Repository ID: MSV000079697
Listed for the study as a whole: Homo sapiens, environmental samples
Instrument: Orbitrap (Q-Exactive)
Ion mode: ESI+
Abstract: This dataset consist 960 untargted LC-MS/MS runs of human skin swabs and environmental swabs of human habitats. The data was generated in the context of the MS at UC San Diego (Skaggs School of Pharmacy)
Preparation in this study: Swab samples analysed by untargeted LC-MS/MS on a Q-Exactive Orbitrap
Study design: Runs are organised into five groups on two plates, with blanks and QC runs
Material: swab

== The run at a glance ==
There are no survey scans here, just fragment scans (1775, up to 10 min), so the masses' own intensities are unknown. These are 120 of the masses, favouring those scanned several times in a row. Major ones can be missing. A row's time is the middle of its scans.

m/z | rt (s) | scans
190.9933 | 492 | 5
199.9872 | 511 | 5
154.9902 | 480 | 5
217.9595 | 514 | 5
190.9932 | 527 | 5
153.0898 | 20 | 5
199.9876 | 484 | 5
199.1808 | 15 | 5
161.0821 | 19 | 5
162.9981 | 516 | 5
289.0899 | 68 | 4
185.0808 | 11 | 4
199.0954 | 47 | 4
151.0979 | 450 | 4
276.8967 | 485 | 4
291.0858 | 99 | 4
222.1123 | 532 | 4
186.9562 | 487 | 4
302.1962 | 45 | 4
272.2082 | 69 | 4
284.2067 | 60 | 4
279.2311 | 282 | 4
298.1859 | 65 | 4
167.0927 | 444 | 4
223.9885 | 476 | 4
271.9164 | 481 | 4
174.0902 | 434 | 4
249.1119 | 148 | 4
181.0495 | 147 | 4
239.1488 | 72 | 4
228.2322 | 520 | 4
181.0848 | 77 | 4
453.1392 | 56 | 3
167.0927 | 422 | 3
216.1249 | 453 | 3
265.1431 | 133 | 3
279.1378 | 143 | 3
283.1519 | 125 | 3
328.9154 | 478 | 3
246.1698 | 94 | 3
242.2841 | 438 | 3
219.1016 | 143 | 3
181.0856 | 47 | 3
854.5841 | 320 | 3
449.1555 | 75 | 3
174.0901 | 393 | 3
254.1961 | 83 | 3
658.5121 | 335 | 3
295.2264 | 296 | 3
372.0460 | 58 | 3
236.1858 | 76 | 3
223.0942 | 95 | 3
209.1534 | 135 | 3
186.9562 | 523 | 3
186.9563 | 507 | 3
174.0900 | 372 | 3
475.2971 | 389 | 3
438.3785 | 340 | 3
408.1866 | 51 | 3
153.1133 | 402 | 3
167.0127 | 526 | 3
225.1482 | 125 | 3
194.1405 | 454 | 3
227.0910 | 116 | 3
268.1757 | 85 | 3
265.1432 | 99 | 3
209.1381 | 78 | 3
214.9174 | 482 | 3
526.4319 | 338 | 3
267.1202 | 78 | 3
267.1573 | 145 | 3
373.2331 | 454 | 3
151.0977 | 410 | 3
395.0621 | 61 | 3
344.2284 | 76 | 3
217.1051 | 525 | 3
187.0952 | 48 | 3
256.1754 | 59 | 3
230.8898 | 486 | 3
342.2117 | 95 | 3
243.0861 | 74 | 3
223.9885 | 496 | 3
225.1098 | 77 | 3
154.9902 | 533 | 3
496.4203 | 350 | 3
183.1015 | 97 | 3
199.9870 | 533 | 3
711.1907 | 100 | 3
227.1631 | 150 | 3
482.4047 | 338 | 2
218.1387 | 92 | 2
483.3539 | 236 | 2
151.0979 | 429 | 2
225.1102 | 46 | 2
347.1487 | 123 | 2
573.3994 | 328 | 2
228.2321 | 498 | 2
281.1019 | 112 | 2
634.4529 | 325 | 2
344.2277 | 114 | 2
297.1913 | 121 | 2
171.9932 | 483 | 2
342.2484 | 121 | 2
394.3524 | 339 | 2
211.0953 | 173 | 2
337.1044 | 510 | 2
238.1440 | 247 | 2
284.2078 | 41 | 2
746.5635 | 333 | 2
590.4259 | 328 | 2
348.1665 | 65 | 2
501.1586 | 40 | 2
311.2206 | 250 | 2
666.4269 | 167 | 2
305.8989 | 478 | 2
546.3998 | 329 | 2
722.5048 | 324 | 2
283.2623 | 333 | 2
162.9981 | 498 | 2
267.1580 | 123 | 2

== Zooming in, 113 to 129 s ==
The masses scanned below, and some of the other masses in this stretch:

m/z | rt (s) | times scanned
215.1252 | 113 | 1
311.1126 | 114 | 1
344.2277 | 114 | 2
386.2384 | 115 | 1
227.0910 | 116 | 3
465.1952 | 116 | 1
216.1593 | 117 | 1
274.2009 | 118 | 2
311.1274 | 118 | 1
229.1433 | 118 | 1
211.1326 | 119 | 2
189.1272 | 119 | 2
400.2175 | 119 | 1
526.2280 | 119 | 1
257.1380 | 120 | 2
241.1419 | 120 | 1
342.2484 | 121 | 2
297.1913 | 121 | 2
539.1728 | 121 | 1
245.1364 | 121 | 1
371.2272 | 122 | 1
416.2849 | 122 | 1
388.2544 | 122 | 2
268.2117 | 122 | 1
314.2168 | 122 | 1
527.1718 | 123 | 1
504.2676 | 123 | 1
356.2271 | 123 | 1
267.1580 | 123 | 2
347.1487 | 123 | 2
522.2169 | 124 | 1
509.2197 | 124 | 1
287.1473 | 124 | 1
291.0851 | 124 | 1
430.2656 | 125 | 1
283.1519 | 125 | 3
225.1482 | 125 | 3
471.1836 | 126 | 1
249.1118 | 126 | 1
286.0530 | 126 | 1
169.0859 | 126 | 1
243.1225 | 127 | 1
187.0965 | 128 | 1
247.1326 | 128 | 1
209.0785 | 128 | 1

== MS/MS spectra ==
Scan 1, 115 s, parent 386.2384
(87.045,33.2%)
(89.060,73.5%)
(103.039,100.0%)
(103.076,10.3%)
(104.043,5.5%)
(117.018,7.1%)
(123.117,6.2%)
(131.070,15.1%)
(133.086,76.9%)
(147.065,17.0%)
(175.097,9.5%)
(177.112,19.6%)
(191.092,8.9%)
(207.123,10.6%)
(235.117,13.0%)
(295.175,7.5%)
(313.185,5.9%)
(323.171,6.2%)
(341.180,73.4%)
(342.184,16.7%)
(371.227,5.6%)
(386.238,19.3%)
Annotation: C16H36NO9+; most likely C16H32O9 as [M+NH4]+. No structure assigned.
Annotated peaks:
  m/z 87.045 C4H7O2+
  m/z 89.060 C4H9O2+
  m/z 103.039 C4H7O3+
  m/z 103.076 C5H11O2+
  m/z 117.018 C4H5O4+
  m/z 123.117 C9H15+
  m/z 131.070 C6H11O3+
  m/z 147.065 C6H11O4+
  m/z 175.097 C8H15O4+
  m/z 177.112 C8H17O4+
  m/z 191.092 C8H15O5+
  m/z 207.123 C9H19O5+
  m/z 295.175 C13H27O7+ (loss of C3H9NO2)
  m/z 323.171 C14H27O8+
  m/z 341.180 C14H29O9+ (loss of C2H7N)
  m/z 386.238 precursor
Ranked candidates for C16H32O9 [M+NH4]+:
  CCOC(=O)COCCOCCOCCOCCOCCOCCO: 0.14
  other: 0.86

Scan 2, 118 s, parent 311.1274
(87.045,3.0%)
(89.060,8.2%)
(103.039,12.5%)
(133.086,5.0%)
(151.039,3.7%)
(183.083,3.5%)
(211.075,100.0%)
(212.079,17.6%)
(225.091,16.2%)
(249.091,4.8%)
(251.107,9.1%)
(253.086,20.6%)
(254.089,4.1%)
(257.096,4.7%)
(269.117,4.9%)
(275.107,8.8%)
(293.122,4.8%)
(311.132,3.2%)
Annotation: Best ion formula, uncertain: C19H19O4+. This spectrum alone may not be enough to confirm it.
Annotated peaks:
  m/z 103.039 C4H7O3+
  m/z 211.075 C14H11O2+
  m/z 225.091 C15H13O2+ (loss of C4H6O2)
  m/z 249.091 C17H13O2+ (loss of C2H6O2)
  m/z 251.107 C17H15O2+ (loss of C2H4O2)
  m/z 253.086 C16H13O3+ (loss of C3H6O)
  m/z 257.096 C19H13O+ (loss of 3 H2O)
  m/z 269.117 C17H17O3+ (loss of C2H2O)
  m/z 275.107 C19H15O2+ (loss of 2 H2O)
  m/z 311.132 precursor

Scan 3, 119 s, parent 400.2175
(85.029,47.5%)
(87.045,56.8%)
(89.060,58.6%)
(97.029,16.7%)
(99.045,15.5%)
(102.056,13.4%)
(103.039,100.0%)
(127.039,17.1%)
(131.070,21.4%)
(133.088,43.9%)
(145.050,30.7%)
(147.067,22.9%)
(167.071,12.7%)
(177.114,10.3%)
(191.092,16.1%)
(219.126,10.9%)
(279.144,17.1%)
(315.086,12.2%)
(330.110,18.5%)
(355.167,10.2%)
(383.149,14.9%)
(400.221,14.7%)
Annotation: By mass alone: 131.070 C6H11O3+, 127.039 C6H7O3+, 103.039 C4H7O3+, 99.045 C5H7O2+, 97.029 C5H5O2+, 89.060 C4H9O2+, 87.045 C4H7O2+, 85.029 C4H5O2+. Commonly read as 89.060 (polyethylene glycol unit), though other structures fit. Tentative formulas, best first: C16H34NO10+ 0.40. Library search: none.

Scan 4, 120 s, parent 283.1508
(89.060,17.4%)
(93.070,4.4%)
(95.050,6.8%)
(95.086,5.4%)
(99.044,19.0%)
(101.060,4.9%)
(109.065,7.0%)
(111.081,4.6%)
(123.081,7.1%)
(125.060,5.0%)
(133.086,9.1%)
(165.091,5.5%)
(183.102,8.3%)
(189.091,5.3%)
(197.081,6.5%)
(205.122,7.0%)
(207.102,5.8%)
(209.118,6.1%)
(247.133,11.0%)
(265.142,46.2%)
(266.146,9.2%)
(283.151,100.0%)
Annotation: C13H24NaO5+; most likely C13H24O5 as [M+Na]+. No structure assigned. This scan alone may not settle the call.
Annotated peaks:
  m/z 89.060 C4H9O2+
  m/z 93.070 C7H9+
  m/z 95.050 C6H7O+
  m/z 95.086 C7H11+
  m/z 99.044 C5H7O2+
  m/z 101.060 C5H9O2+
  m/z 109.065 C7H9O+
  m/z 111.081 C7H11O+
  m/z 123.081 C8H11O+
  m/z 125.060 C7H9O2+
  m/z 165.091 C10H13O2+
  m/z 183.102 C10H15O3+
  m/z 205.122 C13H17O2+
  m/z 209.118 C12H17O3+
  m/z 265.142 C13H22NaO4+ (loss of H2O)
  m/z 283.151 precursor

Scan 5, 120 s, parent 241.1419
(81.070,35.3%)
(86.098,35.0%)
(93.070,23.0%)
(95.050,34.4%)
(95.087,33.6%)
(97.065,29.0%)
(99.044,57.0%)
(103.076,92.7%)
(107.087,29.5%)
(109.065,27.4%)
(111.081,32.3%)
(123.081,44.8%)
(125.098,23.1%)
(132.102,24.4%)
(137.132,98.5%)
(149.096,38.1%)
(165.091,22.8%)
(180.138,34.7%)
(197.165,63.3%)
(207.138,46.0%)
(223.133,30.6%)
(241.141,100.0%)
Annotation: By mass alone: 137.132 C10H17+, 132.102 C6H14NO2+, 123.081 C8H11O+, 111.081 C7H11O+, 109.065 C7H9O+, 103.076 C5H11O2+, 99.044 C5H7O2+, 97.065 C6H9O+, 95.050 C6H7O+, 93.070 C7H9+. No confident formula. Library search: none.

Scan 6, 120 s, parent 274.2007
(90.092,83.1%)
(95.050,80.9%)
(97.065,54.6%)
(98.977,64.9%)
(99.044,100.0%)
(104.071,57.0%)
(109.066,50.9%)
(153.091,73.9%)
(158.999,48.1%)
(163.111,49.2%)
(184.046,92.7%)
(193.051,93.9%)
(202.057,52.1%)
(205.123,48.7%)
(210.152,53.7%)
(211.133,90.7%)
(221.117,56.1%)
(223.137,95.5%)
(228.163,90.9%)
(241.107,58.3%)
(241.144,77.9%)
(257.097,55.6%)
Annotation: Best ion formula, uncertain: C14H28NO4+. Much of the strong signal is not assigned to this ion.

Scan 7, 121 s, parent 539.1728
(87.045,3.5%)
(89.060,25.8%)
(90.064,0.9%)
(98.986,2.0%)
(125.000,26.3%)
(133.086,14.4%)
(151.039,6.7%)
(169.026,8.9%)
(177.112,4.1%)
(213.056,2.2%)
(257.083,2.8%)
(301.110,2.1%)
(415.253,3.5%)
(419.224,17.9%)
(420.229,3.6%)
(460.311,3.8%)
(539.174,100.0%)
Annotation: By mass alone: 89.060 C4H9O2+, 87.045 C4H7O2+. Commonly read as 89.060 (polyethylene glycol unit), though other structures fit. No confident formula. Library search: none.

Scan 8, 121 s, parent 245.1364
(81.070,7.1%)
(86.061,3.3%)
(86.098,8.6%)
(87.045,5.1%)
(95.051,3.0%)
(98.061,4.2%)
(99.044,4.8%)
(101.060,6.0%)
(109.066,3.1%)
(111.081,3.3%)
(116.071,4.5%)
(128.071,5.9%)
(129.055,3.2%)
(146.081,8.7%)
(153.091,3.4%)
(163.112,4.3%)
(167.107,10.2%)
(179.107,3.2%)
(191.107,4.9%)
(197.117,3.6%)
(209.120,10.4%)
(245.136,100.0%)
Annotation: By mass alone: 98.061 C5H8NO+, 86.061 C4H8NO+, 81.070 C6H9+. No confident formula. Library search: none.

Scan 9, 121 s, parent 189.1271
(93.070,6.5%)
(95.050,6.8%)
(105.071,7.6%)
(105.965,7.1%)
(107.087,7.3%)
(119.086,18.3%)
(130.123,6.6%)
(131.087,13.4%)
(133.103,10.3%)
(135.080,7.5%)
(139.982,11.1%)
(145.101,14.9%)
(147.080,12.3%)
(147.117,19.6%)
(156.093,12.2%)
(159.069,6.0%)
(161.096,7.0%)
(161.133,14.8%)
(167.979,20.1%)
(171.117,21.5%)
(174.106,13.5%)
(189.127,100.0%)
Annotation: The ion is C13H17O+.

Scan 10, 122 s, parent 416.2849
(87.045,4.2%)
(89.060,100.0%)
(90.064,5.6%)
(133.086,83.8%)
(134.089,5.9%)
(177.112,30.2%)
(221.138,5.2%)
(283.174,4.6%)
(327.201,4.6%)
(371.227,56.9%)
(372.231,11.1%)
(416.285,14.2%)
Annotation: C18H42NO9+; most likely C18H38O9 as [M+NH4]+. No structure assigned.
Annotated peaks:
  m/z 87.045 C4H7O2+
  m/z 89.060 C4H9O2+
  m/z 177.112 C8H17O4+
  m/z 221.138 C10H21O5+
  m/z 327.201 C14H31O8+ (loss of C4H11NO)
  m/z 371.227 C16H35O9+ (loss of C2H7N)
  m/z 416.285 precursor
Ranked candidates for C18H38O9 [M+NH4]+:
  3,6,9,12,15,18,21,24-octaoxahexacosan-1-ol, CCOCCOCCOCCOCCOCCOCCOCCOCCO: 0.41
  other: 0.59

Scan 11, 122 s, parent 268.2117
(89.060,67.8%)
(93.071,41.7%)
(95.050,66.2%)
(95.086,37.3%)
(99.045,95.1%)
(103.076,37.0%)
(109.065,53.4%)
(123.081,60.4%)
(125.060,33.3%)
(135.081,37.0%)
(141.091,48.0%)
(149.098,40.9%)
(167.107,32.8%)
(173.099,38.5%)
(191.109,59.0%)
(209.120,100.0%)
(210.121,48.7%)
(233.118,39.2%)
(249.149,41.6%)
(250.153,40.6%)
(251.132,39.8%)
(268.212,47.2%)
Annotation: By mass alone: 95.086 C7H11+. No confident formula. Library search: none.

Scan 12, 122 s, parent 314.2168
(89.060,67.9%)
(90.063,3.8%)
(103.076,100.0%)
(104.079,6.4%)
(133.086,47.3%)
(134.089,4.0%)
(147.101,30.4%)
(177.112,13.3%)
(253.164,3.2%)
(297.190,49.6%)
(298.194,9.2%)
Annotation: C13H32NO7+; most likely C13H28O7 as [M+NH4]+. No structure assigned.
Annotated peaks:
  m/z 89.060 C4H9O2+
  m/z 103.076 C5H11O2+
  m/z 147.101 C7H15O3+
  m/z 297.190 C13H29O7+ (loss of NH3)
Ranked candidates for C13H28O7 [M+NH4]+:
  hexaethylene glycol monomethyl ether, COCCOCCOCCOCCOCCOCCO: 0.50
  other: 0.50

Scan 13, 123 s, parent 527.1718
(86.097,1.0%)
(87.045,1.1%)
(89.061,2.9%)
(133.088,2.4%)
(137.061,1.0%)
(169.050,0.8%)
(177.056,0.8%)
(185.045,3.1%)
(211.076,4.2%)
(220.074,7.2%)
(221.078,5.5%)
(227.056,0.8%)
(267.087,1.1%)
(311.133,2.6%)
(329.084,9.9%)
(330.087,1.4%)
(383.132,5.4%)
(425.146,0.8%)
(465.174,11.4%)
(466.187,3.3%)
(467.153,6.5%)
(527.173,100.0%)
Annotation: C22H32NaO13+; most likely C22H32O13 as [M+Na]+. No structure assigned.
Annotated peaks:
  m/z 169.050 C8H9O4+
  m/z 185.045 C8H9O5+
  m/z 211.076 C14H11O2+
  m/z 220.074 C12H12O4+•
  m/z 227.056 C10H11O6+
  m/z 267.087 C13H15O6+
  m/z 311.133 C12H23O9+
  m/z 329.084 C12H18NaO9+
  m/z 383.132 C16H24NaO9+
  m/z 425.146 C20H25O10+
  m/z 465.174 C21H30NaO10+ (loss of CH2O3)
  m/z 467.153 C20H28NaO11+ (loss of C2H4O2)
  m/z 527.173 precursor

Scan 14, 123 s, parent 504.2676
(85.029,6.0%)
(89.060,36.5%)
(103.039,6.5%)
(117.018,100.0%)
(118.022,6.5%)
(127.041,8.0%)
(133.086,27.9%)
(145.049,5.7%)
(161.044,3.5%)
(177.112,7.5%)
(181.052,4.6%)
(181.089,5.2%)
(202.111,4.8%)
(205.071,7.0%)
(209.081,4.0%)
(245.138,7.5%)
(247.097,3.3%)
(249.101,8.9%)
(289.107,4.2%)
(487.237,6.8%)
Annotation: By mass alone: 103.039 C4H7O3+, 89.060 C4H9O2+, 85.029 C4H5O2+. Commonly read as 89.060 (polyethylene glycol unit), though other structures fit. No confident formula. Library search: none.

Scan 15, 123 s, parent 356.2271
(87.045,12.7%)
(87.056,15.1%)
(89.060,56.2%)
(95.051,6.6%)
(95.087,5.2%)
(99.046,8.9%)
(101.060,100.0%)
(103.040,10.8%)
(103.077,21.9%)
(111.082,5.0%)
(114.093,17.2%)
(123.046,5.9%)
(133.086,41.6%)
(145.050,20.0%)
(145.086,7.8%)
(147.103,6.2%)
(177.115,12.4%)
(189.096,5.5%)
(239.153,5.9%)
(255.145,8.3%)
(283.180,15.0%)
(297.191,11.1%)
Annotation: C15H34NO8+; most likely C15H30O8 as [M+NH4]+. No structure assigned.
Annotated peaks:
  m/z 87.045 C4H7O2+
  m/z 89.060 C4H9O2+
  m/z 101.060 C5H9O2+
  m/z 145.050 C6H9O4+
  m/z 145.086 C7H13O3+
  m/z 177.115 C11H15NO+•
  m/z 297.191 C13H29O7+ (loss of C2H5NO)

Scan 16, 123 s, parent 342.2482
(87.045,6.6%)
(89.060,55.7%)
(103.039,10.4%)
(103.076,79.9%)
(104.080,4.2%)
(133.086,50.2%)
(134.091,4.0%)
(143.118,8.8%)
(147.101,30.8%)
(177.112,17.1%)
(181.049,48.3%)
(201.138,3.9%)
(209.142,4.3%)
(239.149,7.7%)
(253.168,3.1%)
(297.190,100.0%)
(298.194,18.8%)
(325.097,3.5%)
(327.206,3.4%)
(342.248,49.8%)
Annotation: C15H36NO7+; most likely C15H32O7 as [M+NH4]+. No structure assigned.
Annotated peaks:
  m/z 87.045 C4H7O2+
  m/z 89.060 C4H9O2+
  m/z 103.039 C4H7O3+
  m/z 103.076 C5H11O2+
  m/z 147.101 C7H15O3+
  m/z 177.112 C8H17O4+
  m/z 239.149 C10H23O6+
  m/z 297.190 C13H29O7+ (loss of C2H7N)
  m/z 342.248 precursor

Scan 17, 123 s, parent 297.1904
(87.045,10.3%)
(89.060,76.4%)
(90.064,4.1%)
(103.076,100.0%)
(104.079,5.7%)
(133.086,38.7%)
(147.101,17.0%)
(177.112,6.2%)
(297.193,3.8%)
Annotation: Comes out with scan 12, and together they fit one molecule, C13H28O7, as [M+NH4]+ there and [M+H]+ here. The ion is then C13H29O7+.
Annotated peaks:
  m/z 87.045 C4H7O2+
  m/z 89.060 C4H9O2+
  m/z 103.076 C5H11O2+
  m/z 147.101 C7H15O3+
  m/z 177.112 C8H17O4+
  m/z 297.193 precursor

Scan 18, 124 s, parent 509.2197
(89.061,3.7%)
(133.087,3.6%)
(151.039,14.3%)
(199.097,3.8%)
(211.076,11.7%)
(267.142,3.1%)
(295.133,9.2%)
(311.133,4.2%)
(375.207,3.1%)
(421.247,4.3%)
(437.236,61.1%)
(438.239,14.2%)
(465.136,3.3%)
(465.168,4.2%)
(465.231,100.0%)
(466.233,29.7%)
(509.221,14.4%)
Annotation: Best ion formula, uncertain: C20H38NaO13+.
Annotated peaks:
  m/z 151.039 C8H7O3+
  m/z 211.076 C14H11O2+
  m/z 311.133 C12H23O9+
  m/z 437.236 C18H38NaO10+ (loss of C2O3)
  m/z 465.231 C19H38NaO11+ (loss of CO2)
  m/z 509.221 precursor
Ranked candidates for C20H38O13 [M+Na]+:
  O=C(O)C(=O)OCCOCCOCCOCCOCCOCCOCCOCCOCCO (in silico): 0.19
  other: 0.81

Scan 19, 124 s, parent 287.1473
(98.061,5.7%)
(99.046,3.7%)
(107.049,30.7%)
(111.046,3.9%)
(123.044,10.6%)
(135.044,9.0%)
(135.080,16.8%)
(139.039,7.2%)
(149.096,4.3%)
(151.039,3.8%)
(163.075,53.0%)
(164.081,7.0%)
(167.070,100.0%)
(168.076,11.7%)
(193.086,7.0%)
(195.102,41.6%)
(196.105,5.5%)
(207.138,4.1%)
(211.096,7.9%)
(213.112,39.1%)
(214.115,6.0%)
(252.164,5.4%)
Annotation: C14H23O6+; most likely C14H22O6 as [M+H]+. No structure assigned.
Annotated peaks:
  m/z 107.049 C7H7O+
  m/z 123.044 C7H7O2+
  m/z 135.044 C8H7O2+
  m/z 135.080 C9H11O+
  m/z 139.039 C7H7O3+
  m/z 149.096 C10H13O+
  m/z 167.070 C9H11O3+
  m/z 193.086 C11H13O3+
  m/z 195.102 C11H15O3+ (loss of C3H8O3)
  m/z 207.138 C13H19O2+ (loss of CH4O4)
  m/z 211.096 C11H15O4+ (loss of C3H8O2)
  m/z 213.112 C11H17O4+ (loss of C3H6O2)
Ranked candidates for C14H22O6 [M+H]+:
  COc1cc(CCCO)cc(OC)c1OC(CO)CO: 0.14
  other: 0.86

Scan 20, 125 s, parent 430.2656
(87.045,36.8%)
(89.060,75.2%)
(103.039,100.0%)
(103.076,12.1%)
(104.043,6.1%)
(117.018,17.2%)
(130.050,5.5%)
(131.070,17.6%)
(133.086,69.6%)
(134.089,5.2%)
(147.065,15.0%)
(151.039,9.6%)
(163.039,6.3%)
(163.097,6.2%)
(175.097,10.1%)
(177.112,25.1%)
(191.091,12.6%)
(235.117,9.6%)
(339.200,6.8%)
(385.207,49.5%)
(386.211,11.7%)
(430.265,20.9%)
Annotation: C18H40NO10+; most likely C18H36O10 as [M+NH4]+. No structure assigned.
Annotated peaks:
  m/z 87.045 C4H7O2+
  m/z 89.060 C4H9O2+
  m/z 103.039 C4H7O3+
  m/z 103.076 C5H11O2+
  m/z 117.018 C4H5O4+
  m/z 131.070 C6H11O3+
  m/z 147.065 C6H11O4+
  m/z 151.039 C8H7O3+
  m/z 163.039 C9H7O3+
  m/z 163.097 C7H15O4+
  m/z 175.097 C8H15O4+
  m/z 177.112 C8H17O4+
  m/z 191.091 C8H15O5+
  m/z 235.117 C10H19O6+
  m/z 339.200 C15H31O8+ (loss of C3H9NO2)
  m/z 385.207 C16H33O10+ (loss of C2H7N)
  m/z 430.265 precursor
Ranked candidates for C18H36O10 [M+NH4]+:
  CCOC(=O)COCCOCCOCCOCCOCCOCCOCCO: 0.35
  COC(=O)CCOCCOCCOCCOCCOCCOCCOCCO: 0.13
  other: 0.52

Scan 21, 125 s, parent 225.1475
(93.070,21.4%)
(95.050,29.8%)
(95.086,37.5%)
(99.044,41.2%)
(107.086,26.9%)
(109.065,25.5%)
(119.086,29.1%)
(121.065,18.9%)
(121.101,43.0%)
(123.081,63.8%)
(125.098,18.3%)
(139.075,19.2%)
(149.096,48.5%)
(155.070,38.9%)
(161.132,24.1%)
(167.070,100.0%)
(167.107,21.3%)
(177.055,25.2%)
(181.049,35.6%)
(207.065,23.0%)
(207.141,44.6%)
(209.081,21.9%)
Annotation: C13H21O3+; most likely C13H20O3 as [M+H]+. No structure assigned.
Annotated peaks:
  m/z 93.070 C7H9+
  m/z 95.050 C6H7O+
  m/z 95.086 C7H11+
  m/z 99.044 C5H7O2+
  m/z 107.086 C8H11+
  m/z 109.065 C7H9O+
  m/z 119.086 C9H11+
  m/z 121.065 C8H9O+
  m/z 121.101 C9H13+
  m/z 123.081 C8H11O+
  m/z 139.075 C8H11O2+ (loss of C5H10O)
  m/z 149.096 C10H13O+ (loss of C3H8O2)
  m/z 155.070 C8H11O3+ (loss of C5H10)
  m/z 161.132 C12H17+ (loss of CH2O2 + H2O)
  m/z 167.070 C9H11O3+ (loss of C4H10)
  m/z 167.107 C10H15O2+ (loss of C3H6O)

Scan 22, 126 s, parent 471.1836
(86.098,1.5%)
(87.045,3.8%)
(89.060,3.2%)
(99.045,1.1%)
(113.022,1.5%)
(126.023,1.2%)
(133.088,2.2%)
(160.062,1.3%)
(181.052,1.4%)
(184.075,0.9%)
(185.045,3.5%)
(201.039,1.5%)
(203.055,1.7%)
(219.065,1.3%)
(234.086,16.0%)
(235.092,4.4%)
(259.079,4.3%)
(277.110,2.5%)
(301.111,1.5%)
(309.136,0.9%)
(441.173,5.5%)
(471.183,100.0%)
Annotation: C20H32NaO11+; most likely C20H32O11 as [M+Na]+. No structure assigned. This scan alone may not settle the call.
Annotated peaks:
  m/z 89.060 C4H9O2+
  m/z 99.045 C5H7O2+
  m/z 185.045 C8H9O5+
  m/z 201.039 C8H9O6+
  m/z 203.055 C8H11O6+
  m/z 219.065 C12H11O4+
  m/z 234.086 C11H15NaO4+•
  m/z 259.079 C9H16NaO7+
  m/z 441.173 C19H30NaO10+ (loss of CH2O)
  m/z 471.183 precursor

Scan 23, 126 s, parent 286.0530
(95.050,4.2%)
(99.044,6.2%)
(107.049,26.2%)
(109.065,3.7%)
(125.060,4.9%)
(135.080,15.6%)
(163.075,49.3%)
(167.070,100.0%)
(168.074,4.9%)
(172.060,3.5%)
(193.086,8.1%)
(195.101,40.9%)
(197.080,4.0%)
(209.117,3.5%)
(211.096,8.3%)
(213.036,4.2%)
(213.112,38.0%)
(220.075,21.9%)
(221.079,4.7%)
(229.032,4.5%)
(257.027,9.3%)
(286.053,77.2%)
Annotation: By mass alone: 107.049 C7H7O+, 99.044 C5H7O2+. No confident formula. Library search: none.

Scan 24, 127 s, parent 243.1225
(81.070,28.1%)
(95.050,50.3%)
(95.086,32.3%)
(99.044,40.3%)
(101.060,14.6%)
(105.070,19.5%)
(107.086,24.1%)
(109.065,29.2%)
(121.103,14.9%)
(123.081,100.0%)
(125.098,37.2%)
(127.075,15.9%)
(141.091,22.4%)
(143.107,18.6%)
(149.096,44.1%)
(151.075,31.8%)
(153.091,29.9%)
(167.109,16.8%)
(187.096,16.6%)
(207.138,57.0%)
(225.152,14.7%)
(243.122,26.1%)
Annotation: C12H19O5+; most likely C12H18O5 as [M+H]+. No structure assigned.
Annotated peaks:
  m/z 81.070 C6H9+
  m/z 95.050 C6H7O+
  m/z 95.086 C7H11+
  m/z 99.044 C5H7O2+
  m/z 101.060 C5H9O2+
  m/z 105.070 C8H9+
  m/z 107.086 C8H11+
  m/z 109.065 C7H9O+
  m/z 123.081 C8H11O+
  m/z 127.075 C7H11O2+
  m/z 141.091 C8H13O2+
  m/z 143.107 C8H15O2+
  m/z 149.096 C10H13O+ (loss of C2H6O4)
  m/z 151.075 C9H11O2+ (loss of C3H8O3)
  m/z 153.091 C9H13O2+ (loss of C3H6O3)
  m/z 187.096 C9H15O4+ (loss of C3H4O)
  m/z 243.122 precursor

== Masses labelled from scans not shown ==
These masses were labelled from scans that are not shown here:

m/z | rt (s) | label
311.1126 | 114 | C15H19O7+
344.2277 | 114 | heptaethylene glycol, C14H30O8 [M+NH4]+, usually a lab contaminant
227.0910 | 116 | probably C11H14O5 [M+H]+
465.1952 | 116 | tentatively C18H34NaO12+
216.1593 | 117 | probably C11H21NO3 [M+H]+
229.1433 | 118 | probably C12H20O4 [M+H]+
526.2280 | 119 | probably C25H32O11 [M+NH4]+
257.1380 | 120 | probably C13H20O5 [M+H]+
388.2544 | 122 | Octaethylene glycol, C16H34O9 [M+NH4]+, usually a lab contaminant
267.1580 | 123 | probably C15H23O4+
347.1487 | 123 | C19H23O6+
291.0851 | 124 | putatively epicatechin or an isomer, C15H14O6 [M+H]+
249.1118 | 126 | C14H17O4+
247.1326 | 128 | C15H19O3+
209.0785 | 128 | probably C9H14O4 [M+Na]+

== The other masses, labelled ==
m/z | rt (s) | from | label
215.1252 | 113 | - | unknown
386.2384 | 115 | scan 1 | probably C16H32O9 [M+NH4]+
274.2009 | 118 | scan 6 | tentatively C14H28NO4+ (the spectrum may be mixed)
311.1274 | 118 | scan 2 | tentatively C19H19O4+
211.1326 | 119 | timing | probably [M+H-H2O]+ of the molecule that gives 229.1433 (C12H20O4)
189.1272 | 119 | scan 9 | probably C13H17O+
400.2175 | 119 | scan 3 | unknown
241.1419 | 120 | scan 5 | unknown
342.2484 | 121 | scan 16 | probably C15H32O7 [M+NH4]+, in a PEG-type series, so probably a contaminant
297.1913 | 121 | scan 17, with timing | probably [M+H]+ of the molecule that gives 314.2168 (C13H28O7), in a PEG-type series, so probably a contaminant
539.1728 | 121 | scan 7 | unknown
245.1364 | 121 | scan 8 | unknown
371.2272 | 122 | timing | probably [M+H]+ of the molecule that gives 388.2544 (Octaethylene glycol), usually a lab contaminant
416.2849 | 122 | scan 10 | probably C18H38O9 [M+NH4]+, in a PEG-type series, so probably a contaminant
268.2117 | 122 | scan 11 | unknown
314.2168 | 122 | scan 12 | probably C13H28O7 [M+NH4]+, in a PEG-type series, so probably a contaminant
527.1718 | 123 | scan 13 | probably C22H32O13 [M+Na]+
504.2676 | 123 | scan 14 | unknown
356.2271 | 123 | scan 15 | probably C15H30O8 [M+NH4]+
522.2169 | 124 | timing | probably [M+NH4]+ of the molecule that gives 527.1718 (C22H32O13)
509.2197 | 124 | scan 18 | tentatively C20H38NaO13+
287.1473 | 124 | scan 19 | probably C14H22O6 [M+H]+
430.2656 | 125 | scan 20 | probably C18H36O10 [M+NH4]+
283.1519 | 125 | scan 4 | probably C13H24O5 [M+Na]+
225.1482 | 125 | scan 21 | probably C13H20O3 [M+H]+
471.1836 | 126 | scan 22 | probably C20H32O11 [M+Na]+
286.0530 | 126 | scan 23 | unknown
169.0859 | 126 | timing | probably [M+H-H2O]+ of the molecule that gives 209.0785 (C9H14O4)
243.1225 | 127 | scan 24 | probably C12H18O5 [M+H]+
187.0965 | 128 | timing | probably [M+H]+ of the molecule that gives 209.0785 (C9H14O4)

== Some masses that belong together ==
- At 118 s, 2 masses probably come from one molecule, C12H20O4: 229.1433 [M+H]+ and 211.1326 [M+H-H2O]+.
- At 122 s, 2 masses probably come from one molecule, Octaethylene glycol (C16H34O9), usually a lab contaminant: 388.2544 [M+NH4]+ and 371.2272 [M+H]+.
- At 122 s, 2 masses probably come from one molecule, C13H28O7, in a PEG-type series, so probably a contaminant: 314.2168 [M+NH4]+ and 297.1913 [M+H]+.
- At 123 s, 2 masses probably come from one molecule, C22H32O13: 527.1718 [M+Na]+ and 522.2169 [M+NH4]+.
- At 128 s, 3 masses probably come from one molecule, C9H14O4: 209.0785 [M+Na]+, 187.0965 [M+H]+ and 169.0859 [M+H-H2O]+.